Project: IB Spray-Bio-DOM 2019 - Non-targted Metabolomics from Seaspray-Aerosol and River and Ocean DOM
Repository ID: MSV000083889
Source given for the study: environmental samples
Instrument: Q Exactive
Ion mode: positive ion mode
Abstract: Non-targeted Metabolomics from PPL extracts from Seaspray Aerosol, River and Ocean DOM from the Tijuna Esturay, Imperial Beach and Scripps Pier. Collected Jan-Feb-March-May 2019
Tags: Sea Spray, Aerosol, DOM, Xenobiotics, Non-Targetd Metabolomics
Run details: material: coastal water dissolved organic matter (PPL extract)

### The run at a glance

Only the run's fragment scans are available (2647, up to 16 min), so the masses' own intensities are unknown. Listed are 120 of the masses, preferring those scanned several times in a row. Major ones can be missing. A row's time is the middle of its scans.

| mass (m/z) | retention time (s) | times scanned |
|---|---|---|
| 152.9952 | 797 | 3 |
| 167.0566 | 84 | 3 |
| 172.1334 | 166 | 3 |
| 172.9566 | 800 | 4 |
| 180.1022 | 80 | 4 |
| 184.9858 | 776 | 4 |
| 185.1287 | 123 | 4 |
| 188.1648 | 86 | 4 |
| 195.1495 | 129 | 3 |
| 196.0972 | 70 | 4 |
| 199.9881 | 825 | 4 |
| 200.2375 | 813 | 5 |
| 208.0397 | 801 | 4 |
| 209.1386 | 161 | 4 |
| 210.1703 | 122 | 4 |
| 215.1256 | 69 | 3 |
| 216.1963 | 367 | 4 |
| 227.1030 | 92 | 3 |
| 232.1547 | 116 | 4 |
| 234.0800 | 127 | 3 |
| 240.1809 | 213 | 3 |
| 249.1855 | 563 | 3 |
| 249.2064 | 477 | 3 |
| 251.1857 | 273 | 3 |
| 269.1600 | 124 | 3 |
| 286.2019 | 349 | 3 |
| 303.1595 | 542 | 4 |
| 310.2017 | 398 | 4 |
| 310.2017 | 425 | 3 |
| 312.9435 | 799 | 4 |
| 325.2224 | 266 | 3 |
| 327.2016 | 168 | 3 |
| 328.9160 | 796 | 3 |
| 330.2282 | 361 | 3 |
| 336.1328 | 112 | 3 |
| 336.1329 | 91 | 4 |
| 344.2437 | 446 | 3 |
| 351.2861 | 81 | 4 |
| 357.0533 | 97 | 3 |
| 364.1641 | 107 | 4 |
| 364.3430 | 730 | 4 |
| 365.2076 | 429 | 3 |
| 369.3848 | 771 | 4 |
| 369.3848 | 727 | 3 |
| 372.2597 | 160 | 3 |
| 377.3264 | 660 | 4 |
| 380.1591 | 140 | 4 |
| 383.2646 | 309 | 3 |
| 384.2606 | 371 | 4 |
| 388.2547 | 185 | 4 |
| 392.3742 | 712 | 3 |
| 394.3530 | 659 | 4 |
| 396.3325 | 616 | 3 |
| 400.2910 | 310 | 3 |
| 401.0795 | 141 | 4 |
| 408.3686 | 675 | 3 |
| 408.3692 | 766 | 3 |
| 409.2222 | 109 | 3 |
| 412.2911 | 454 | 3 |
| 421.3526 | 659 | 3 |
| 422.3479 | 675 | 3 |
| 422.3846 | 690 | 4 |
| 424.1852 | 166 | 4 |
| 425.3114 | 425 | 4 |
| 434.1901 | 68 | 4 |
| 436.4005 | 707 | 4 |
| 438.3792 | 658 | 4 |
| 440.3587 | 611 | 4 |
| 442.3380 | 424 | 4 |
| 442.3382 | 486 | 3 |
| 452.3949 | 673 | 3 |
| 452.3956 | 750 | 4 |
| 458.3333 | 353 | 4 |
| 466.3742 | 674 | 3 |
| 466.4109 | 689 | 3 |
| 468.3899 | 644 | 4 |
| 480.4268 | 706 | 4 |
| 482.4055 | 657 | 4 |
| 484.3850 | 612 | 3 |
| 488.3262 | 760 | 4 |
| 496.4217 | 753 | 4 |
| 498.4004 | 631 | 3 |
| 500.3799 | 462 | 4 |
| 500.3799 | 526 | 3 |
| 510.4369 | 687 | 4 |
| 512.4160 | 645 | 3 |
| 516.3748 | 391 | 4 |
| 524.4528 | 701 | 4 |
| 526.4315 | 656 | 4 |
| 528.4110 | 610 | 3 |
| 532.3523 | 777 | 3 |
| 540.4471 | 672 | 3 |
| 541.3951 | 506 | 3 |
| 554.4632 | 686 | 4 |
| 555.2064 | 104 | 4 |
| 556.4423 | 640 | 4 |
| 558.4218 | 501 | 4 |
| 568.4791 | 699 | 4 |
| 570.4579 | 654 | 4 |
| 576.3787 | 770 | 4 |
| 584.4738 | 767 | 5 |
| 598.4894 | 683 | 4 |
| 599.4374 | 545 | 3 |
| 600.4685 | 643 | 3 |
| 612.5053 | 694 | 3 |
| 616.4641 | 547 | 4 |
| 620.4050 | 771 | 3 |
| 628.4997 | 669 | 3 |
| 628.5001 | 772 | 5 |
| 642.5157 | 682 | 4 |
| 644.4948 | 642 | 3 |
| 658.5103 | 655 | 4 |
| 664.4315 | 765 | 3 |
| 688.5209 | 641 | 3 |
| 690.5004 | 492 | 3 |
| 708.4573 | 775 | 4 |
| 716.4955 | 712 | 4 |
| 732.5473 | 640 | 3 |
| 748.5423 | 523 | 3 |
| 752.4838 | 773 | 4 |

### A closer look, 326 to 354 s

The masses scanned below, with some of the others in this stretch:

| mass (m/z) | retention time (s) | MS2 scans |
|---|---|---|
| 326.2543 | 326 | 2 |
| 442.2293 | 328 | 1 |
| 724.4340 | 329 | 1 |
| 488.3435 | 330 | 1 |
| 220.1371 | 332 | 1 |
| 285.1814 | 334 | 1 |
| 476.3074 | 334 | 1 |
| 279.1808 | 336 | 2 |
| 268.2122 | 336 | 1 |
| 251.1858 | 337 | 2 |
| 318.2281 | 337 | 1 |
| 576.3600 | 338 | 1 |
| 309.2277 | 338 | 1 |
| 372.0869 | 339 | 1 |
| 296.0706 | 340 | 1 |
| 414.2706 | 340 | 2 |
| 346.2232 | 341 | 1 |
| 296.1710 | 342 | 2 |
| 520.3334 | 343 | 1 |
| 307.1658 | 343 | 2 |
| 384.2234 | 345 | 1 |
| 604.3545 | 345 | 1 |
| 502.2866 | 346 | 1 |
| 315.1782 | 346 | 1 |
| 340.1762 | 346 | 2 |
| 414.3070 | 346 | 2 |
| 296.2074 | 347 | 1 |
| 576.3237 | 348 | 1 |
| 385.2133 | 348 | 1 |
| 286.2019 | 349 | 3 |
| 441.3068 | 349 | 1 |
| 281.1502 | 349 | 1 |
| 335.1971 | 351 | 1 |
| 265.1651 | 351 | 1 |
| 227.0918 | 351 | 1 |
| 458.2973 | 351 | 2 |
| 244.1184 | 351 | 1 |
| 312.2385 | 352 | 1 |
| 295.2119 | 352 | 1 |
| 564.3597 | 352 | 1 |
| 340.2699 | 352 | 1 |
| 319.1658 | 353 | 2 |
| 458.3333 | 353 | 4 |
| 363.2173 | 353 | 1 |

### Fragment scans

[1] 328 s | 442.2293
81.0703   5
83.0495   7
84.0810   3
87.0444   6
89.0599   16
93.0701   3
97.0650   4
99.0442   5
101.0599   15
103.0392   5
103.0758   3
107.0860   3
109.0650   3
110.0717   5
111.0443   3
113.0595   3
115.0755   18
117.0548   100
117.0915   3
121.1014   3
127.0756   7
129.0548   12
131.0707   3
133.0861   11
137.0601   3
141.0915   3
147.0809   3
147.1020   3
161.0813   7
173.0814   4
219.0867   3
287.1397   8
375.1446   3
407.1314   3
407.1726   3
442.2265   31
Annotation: Tentative formulas, best first: C18H36NO11+ 0.79. Under C18H36NO11+: peaks explained: 161.0813 C7H13O4+, 129.0548 C6H9O3+, 127.0756 C7H11O2+, 117.0548 C5H9O3+, 115.0755 C6H11O2+, 103.0392 C4H7O3+, 101.0599 C5H9O2+, 99.0442 C5H7O2+, 89.0599 C4H9O2+, 87.0444 C4H7O2+, 83.0495 C5H7O+, 81.0703 C6H9+.

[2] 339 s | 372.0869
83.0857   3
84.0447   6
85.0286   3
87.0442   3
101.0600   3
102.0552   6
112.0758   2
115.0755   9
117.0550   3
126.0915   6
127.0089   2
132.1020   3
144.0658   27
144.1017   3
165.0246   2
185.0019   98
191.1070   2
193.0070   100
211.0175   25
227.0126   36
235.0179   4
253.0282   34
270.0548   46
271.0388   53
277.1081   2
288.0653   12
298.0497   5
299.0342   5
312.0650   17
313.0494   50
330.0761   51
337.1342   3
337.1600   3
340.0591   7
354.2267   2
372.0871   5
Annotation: Neutral losses: C2H2O to 330.0761, C2H4O2 to 312.0650. Tentative formulas, best first: C14H18N3O7S+ 0.72. If right, neutral C14H17N3O7S, [M+H]+. Under C14H18N3O7S+: fragments: 340.0591 C13H14N3O6S+, 330.0761 C12H16N3O6S+, 313.0494 C12H13N2O6S+, 312.0650 C12H14N3O5S+, 299.0342 C11H11N2O6S+, 298.0497 C11H12N3O5S+, 288.0653 C10H14N3O5S+, 271.0388 C10H11N2O5S+, 270.0548 C10H12N3O4S+, 253.0282 C10H9N2O4S+, 235.0179 C10H7N2O3S+, 227.0126 C8H7N2O4S+, 211.0175 C8H7N2O3S+, 193.0070 C8H5N2O2S+, 185.0019 C6H5N2O3S+, 144.0658 C6H10NO3+, 126.0915 C7H12NO+, 115.0755 C6H11O2+, 102.0552 C4H8NO2+, 84.0447 C4H6NO+.

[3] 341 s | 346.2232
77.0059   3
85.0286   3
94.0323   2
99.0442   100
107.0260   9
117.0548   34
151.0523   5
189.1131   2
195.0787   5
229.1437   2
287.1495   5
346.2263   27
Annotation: Ion formula C17H32NO6+; adduct and structure open.
Peak assignments:
99.0442: C5H7O2+
117.0548: C5H9O3+
287.1495: C14H23O6+ (loss of C3H9N)
346.2263: C17H32NO6+ (precursor)

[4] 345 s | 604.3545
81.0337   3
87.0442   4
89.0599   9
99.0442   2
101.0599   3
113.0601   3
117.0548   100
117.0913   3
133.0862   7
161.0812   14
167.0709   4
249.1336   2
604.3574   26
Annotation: C26H54NO14+; most likely C26H50O14 as [M+NH4]+. No structure assigned. Class: Carboxylic acids and derivatives.
Candidates for C26H50O14 [M+NH4]+, with the chance of each:
CCOC(=O)CCOCCOCCOCCOCCOCCOCCOCCOCCOCCOCC(=O)OC: 0.46
COC(=O)CCOCCOCCOCCOCCOCCOCCOCCOCCOCCOCCC(=O)OC: 0.14
something else: 0.40
Peak assignments:
87.0442: C4H7O2+
89.0599: C4H9O2+
117.0548: C5H9O3+
161.0812: C7H13O4+
167.0709: C9H11O3+
604.3574: C26H54NO14+ (precursor)

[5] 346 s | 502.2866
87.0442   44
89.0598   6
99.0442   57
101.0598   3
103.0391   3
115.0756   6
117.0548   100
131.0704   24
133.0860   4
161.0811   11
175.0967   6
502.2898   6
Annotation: C21H44NO12+; most likely C21H40O12 as [M+NH4]+. No structure assigned.
Candidates for C21H40O12 [M+NH4]+, with the chance of each:
COC(=O)CCOCCOCCOCCOCCOCCOCCOCCOCCC(=O)O: 0.28
COC(=O)CCOCCOCCOCCOCCOCCOCCOCCOCC(=O)OC: 0.14
CC(=O)OCCOCCOCCOCCOCCOCCOCCOCCOCCC(=O)O: 0.06
something else: 0.52
Peak assignments:
87.0442: C4H7O2+
89.0598: C4H9O2+
99.0442: C5H7O2+
115.0756: C6H11O2+
117.0548: C5H9O3+
131.0704: C6H11O3+
161.0811: C7H13O4+
175.0967: C8H15O4+
502.2898: C21H44NO12+ (precursor)

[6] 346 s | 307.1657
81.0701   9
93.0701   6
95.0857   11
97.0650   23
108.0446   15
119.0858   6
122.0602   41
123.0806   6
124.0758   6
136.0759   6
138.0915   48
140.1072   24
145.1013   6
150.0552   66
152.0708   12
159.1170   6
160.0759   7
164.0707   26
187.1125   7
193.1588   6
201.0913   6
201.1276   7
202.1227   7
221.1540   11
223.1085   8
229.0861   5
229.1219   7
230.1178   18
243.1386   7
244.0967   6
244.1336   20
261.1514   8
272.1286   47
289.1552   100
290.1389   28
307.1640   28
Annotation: Ion formula C16H23N2O4+; adduct and structure open.
Peak assignments:
81.0701: C6H9+
93.0701: C7H9+
95.0857: C7H11+
97.0650: C6H9O+
108.0446: C6H6NO+
119.0858: C9H11+
122.0602: C7H8NO+
123.0806: C8H11O+
124.0758: C7H10NO+
136.0759: C8H10NO+
138.0915: C8H12NO+
140.1072: C8H14NO+
145.1013: C11H13+
150.0552: C8H8NO2+
152.0708: C8H10NO2+
159.1170: C12H15+
160.0759: C10H10NO+
164.0707: C9H10NO2+
187.1125: C13H15O+
193.1588: C13H21O+
201.0913: C13H13O2+
201.1276: C14H17O+
202.1227: C13H16NO+
221.1540: C14H21O2+ (loss of C2H2N2O2)
223.1085: C11H15N2O3+ (loss of C5H8O)
229.0861: C14H13O3+
229.1219: C15H17O2+ (loss of CH6N2O2)
230.1178: C14H16NO2+ (loss of C2H7NO2)
244.0967: C14H14NO3+
244.1336: C15H18NO2+ (loss of CH5NO2)
272.1286: C16H18NO3+ (loss of H2O + NH3)
289.1552: C16H21N2O3+ (loss of H2O)
290.1389: C16H20NO4+ (loss of NH3)
307.1640: C16H23N2O4+ (precursor)

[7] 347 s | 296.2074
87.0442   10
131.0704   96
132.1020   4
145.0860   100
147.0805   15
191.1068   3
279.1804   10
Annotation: C13H30NO6+; most likely C13H26O6 as [M+NH4]+. No structure assigned.
Peak assignments:
87.0442: C4H7O2+
131.0704: C6H11O3+
145.0860: C7H13O3+
147.0805: C10H11O+
279.1804: C13H27O6+ (loss of NH3)

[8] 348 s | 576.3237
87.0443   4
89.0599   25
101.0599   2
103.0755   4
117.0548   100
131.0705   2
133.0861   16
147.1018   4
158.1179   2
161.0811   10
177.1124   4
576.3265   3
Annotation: C24H50NO14+; most likely C24H46O14 as [M+NH4]+. No structure assigned. Class: Carboxylic acids and derivatives.
Candidates for C24H46O14 [M+NH4]+, with the chance of each:
O=C(O)CCOCCOCCOCCOCCOCCOCCOCCOCCOCCOCCC(=O)O: 0.24
COC(=O)COCCOCCOCCOCCOCCOCCOCCOCCOCCOCC(=O)OC: 0.22
something else: 0.54
Peak assignments:
89.0599: C4H9O2+
103.0755: C5H11O2+
117.0548: C5H9O3+
147.1018: C7H15O3+
161.0811: C7H13O4+
576.3265: C24H50NO14+ (precursor)

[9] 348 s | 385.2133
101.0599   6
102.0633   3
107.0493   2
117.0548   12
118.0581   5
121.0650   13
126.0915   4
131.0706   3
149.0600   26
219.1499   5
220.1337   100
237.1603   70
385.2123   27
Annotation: Ion formula C22H29N2O4+; adduct and structure open.
Peak assignments:
101.0599: C5H9O2+
117.0548: C5H9O3+
121.0650: C8H9O+
149.0600: C9H9O2+
219.1499: C13H19N2O+
220.1337: C13H18NO2+
237.1603: C13H21N2O2+
385.2123: C22H29N2O4+ (precursor)

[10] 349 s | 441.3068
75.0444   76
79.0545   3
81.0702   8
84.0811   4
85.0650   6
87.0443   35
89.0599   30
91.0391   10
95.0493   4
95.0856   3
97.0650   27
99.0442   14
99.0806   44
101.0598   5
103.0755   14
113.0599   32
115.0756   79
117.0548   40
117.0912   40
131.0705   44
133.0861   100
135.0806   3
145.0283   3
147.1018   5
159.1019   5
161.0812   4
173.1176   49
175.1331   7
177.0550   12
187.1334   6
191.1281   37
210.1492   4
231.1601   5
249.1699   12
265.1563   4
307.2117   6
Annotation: C21H45O9+; most likely C21H44O9 as [M+H]+. No structure assigned. Class: Organooxygen compounds.
Peak assignments:
75.0444: C3H7O2+
81.0702: C6H9+
85.0650: C5H9O+
87.0443: C4H7O2+
89.0599: C4H9O2+
91.0391: C3H7O3+
97.0650: C6H9O+
99.0442: C5H7O2+
99.0806: C6H11O+
101.0598: C5H9O2+
103.0755: C5H11O2+
113.0599: C6H9O2+
115.0756: C6H11O2+
117.0548: C5H9O3+
117.0912: C6H13O2+
131.0705: C6H11O3+
147.1018: C7H15O3+
159.1019: C8H15O3+
173.1176: C9H17O3+
175.1331: C9H19O3+
177.0550: C10H9O3+
187.1334: C10H19O3+
191.1281: C9H19O4+
231.1601: C12H23O4+
249.1699: C12H25O5+
307.2117: C15H31O6+

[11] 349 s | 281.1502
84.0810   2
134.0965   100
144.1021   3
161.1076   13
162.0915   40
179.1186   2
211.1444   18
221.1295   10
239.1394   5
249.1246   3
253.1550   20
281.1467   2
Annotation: Tentative composition C14H21N2O4+.
Peak assignments:
134.0965: C9H12N+
161.1076: C10H13N2+
162.0915: C10H12NO+
211.1444: C11H19N2O2+ (loss of C3H2O2)
221.1295: C12H17N2O2+ (loss of C2H4O2)
239.1394: C12H19N2O3+ (loss of C2H2O)
253.1550: C13H21N2O3+ (loss of CO)
281.1467: C14H21N2O4+ (precursor)

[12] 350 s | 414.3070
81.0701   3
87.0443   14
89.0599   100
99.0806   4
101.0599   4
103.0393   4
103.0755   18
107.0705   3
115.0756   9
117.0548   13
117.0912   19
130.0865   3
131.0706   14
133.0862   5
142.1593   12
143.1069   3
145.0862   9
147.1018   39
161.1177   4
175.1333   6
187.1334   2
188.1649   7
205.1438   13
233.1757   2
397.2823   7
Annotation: C19H44NO8+; most likely C19H40O8 as [M+NH4]+. No structure assigned. Class: Organooxygen compounds.
Peak assignments:
87.0443: C4H7O2+
89.0599: C4H9O2+
99.0806: C6H11O+
101.0599: C5H9O2+
103.0393: C4H7O3+
103.0755: C5H11O2+
115.0756: C6H11O2+
117.0548: C5H9O3+
117.0912: C6H13O2+
131.0706: C6H11O3+
145.0862: C7H13O3+
147.1018: C7H15O3+
175.1333: C9H19O3+
188.1649: C10H22NO2+
205.1438: C10H21O4+

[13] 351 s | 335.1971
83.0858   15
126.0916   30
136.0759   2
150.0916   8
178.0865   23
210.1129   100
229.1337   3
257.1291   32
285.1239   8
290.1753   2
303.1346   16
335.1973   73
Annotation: Ion formula C18H27N2O4+; adduct and structure open.
Peak assignments:
83.0858: C6H11+
126.0916: C7H12NO+
150.0916: C9H12NO+
178.0865: C10H12NO2+
210.1129: C11H16NO3+
257.1291: C15H17N2O2+
335.1973: C18H27N2O4+ (precursor)

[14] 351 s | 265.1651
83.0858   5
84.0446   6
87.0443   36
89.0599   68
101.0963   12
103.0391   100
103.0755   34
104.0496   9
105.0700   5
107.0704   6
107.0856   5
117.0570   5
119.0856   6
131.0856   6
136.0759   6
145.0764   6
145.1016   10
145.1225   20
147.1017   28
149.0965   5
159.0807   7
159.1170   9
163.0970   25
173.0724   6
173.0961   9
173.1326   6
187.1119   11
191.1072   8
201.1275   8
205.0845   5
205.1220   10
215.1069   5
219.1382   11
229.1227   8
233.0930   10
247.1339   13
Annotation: C12H25O6+; most likely C12H24O6 as [M+H]+. No structure assigned. Class: Carboxylic acids and derivatives.
Candidates for C12H24O6 [M+H]+, with the chance of each:
2-[2-[2-(2-butoxyethoxy)ethoxy]ethoxy]acetic acid, CCCCOCCOCCOCCOCC(=O)O: 0.18
something else: 0.82
Peak assignments:
83.0858: C6H11+
87.0443: C4H7O2+
89.0599: C4H9O2+
101.0963: C6H13O+
103.0391: C4H7O3+
103.0755: C5H11O2+
105.0700: C8H9+
107.0704: C4H11O3+
107.0856: C8H11+
119.0856: C9H11+
131.0856: C10H11+
145.1016: C11H13+
145.1225: C8H17O2+
147.1017: C7H15O3+
149.0965: C10H13O+
163.0970: C7H15O4+

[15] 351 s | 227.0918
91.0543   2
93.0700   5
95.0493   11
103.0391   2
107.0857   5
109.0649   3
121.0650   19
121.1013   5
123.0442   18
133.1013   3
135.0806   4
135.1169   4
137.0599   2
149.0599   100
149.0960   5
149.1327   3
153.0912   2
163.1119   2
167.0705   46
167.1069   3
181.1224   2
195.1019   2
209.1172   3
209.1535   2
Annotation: C11H15O5+; most likely C11H14O5 as [M+H]+. No structure assigned.
Peak assignments:
93.0700: C7H9+
95.0493: C6H7O+
107.0857: C8H11+
121.0650: C8H9O+
121.1013: C9H13+
123.0442: C7H7O2+
135.0806: C9H11O+ (loss of C2H4O4)
149.0599: C9H9O2+ (loss of C2H6O3)
149.0960: C10H13O+ (loss of CH2O4)
167.0705: C9H11O3+ (loss of C2H4O2)

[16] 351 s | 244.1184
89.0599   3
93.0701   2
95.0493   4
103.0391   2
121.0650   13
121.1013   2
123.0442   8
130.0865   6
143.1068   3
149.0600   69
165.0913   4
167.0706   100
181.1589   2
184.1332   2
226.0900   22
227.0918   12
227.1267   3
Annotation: Comes out with scan 15, and together they fit one molecule, C11H14O5, as [M+H]+ there and [M+NH4]+ here. The ion is then C11H18NO5+.
Peak assignments:
95.0493: C6H7O+
121.0650: C8H9O+
123.0442: C7H7O2+
149.0600: C9H9O2+
165.0913: C10H13O2+ (loss of CH5NO3)
167.0706: C9H11O3+ (loss of C2H7NO2)
227.0918: C11H15O5+ (loss of NH3)

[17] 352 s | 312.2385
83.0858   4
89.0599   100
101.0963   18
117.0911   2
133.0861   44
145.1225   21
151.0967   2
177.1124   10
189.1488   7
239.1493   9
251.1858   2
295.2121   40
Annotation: [M+NH4]+ of C14H30O6, probably 2-[2-[2-[2-(2-butoxyethoxy)ethoxy]ethoxy]ethoxy]ethanol, CCCCOCCOCCOCCOCCOCCO. Class: Organooxygen compounds.
Candidates for C14H30O6 [M+NH4]+, with the chance of each:
2-[2-[2-[2-(2-butoxyethoxy)ethoxy]ethoxy]ethoxy]ethanol, CCCCOCCOCCOCCOCCOCCO: 0.73
something else: 0.27
Peak assignments:
89.0599: C4H9O2+ (piece *CCOCCO)
101.0963: C6H13O+ (piece *CCOCCCC)
145.1225: C8H17O2+ (piece *CCOCCOCCCC)
239.1493: C10H23O6+ (piece *OCCOCCOCCOCCOCCO)
295.2121: C14H31O6+ (loss of NH3)

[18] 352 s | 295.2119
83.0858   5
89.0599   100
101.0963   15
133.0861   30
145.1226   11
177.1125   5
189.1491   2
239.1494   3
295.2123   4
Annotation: Elutes with scan 17, and the two masses fit one molecule, C14H30O6, as [M+NH4]+ there and [M+H]+ here. The ion is then C14H31O6+.
Peak assignments:
83.0858: C6H11+
89.0599: C4H9O2+
101.0963: C6H13O+
145.1226: C8H17O2+
177.1125: C8H17O4+
295.2123: C14H31O6+ (precursor)

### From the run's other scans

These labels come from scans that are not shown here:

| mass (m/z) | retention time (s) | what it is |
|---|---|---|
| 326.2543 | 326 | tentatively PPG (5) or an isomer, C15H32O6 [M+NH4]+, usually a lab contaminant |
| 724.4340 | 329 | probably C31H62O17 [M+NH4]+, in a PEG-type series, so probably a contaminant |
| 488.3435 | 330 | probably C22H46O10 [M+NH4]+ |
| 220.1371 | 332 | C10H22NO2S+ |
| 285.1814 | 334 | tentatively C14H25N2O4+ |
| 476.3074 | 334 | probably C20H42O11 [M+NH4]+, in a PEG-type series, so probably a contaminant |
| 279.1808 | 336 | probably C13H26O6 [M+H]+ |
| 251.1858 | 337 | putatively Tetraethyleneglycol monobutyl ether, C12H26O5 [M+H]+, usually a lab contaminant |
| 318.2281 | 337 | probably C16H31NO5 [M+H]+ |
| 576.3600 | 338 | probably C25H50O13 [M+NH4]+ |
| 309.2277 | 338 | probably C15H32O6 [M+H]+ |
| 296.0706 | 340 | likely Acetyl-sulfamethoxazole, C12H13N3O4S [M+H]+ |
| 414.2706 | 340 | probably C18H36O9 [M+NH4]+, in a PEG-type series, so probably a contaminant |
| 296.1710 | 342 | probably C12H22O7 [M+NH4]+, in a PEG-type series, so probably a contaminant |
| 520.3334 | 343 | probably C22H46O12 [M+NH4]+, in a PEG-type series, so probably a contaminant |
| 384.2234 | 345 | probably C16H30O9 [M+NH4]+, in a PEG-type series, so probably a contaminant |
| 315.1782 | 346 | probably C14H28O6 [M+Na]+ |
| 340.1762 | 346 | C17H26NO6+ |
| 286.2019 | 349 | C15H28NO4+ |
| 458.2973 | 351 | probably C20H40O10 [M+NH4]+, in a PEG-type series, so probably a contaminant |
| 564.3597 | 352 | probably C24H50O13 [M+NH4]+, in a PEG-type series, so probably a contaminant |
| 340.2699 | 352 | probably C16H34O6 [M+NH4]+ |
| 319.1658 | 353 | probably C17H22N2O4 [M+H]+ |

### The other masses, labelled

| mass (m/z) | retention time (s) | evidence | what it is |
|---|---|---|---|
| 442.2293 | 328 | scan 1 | unknown |
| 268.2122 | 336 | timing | probably [M+NH4]+ of the molecule that gives 251.1858 (putatively Tetraethyleneglycol monobutyl ether), usually a lab contaminant |
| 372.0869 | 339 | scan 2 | unknown |
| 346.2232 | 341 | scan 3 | C17H32NO6+ |
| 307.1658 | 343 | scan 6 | C16H23N2O4+ |
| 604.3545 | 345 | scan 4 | probably C26H50O14 [M+NH4]+, in a PEG-type series, so probably a contaminant |
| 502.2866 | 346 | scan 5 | probably C21H40O12 [M+NH4]+, in a PEG-type series, so probably a contaminant |
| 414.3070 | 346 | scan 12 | probably C19H40O8 [M+NH4]+, in a PEG-type series, so probably a contaminant |
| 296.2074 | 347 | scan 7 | probably C13H26O6 [M+NH4]+, in a PEG-type series, so probably a contaminant |
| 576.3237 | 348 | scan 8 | probably C24H46O14 [M+NH4]+ |
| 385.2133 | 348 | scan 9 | C22H29N2O4+ |
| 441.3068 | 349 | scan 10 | probably C21H44O9 [M+H]+ |
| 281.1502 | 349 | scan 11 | tentatively C14H21N2O4+ |
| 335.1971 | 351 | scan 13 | C18H27N2O4+ |
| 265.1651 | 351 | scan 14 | probably C12H24O6 [M+H]+ |
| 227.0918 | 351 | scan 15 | probably C11H14O5 [M+H]+ |
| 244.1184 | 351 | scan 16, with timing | probably [M+NH4]+ of the molecule that gives 227.0918 (C11H14O5) |
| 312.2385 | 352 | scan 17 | likely 2-[2-[2-[2-(2-butoxyethoxy)ethoxy]ethoxy]ethoxy]ethanol, C14H30O6 [M+NH4]+, usually a lab contaminant |
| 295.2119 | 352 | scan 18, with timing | probably [M+H]+ of the molecule that gives 312.2385 (C14H30O6), usually a lab contaminant |
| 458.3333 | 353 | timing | probably [M+NH4]+ of the molecule that gives 441.3068 (C21H44O9) |
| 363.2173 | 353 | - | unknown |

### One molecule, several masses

- At 337 s, 2 masses probably come from one molecule, putatively Tetraethyleneglycol monobutyl ether (C12H26O5), usually a lab contaminant: 251.1858 [M+H]+ and 268.2122 [M+NH4]+.
- At 349 s, 2 masses probably come from one molecule, C21H44O9: 441.3068 [M+H]+ and 458.3333 [M+NH4]+.
- At 351 s, 2 masses probably come from one molecule, C11H14O5: 227.0918 [M+H]+ and 244.1184 [M+NH4]+.
- At 352 s, 2 masses probably come from one molecule, likely 2-[2-[2-[2-(2-butoxyethoxy)ethoxy]ethoxy]ethoxy]ethanol (C14H30O6), usually a lab contaminant: 312.2385 [M+NH4]+ and 295.2119 [M+H]+.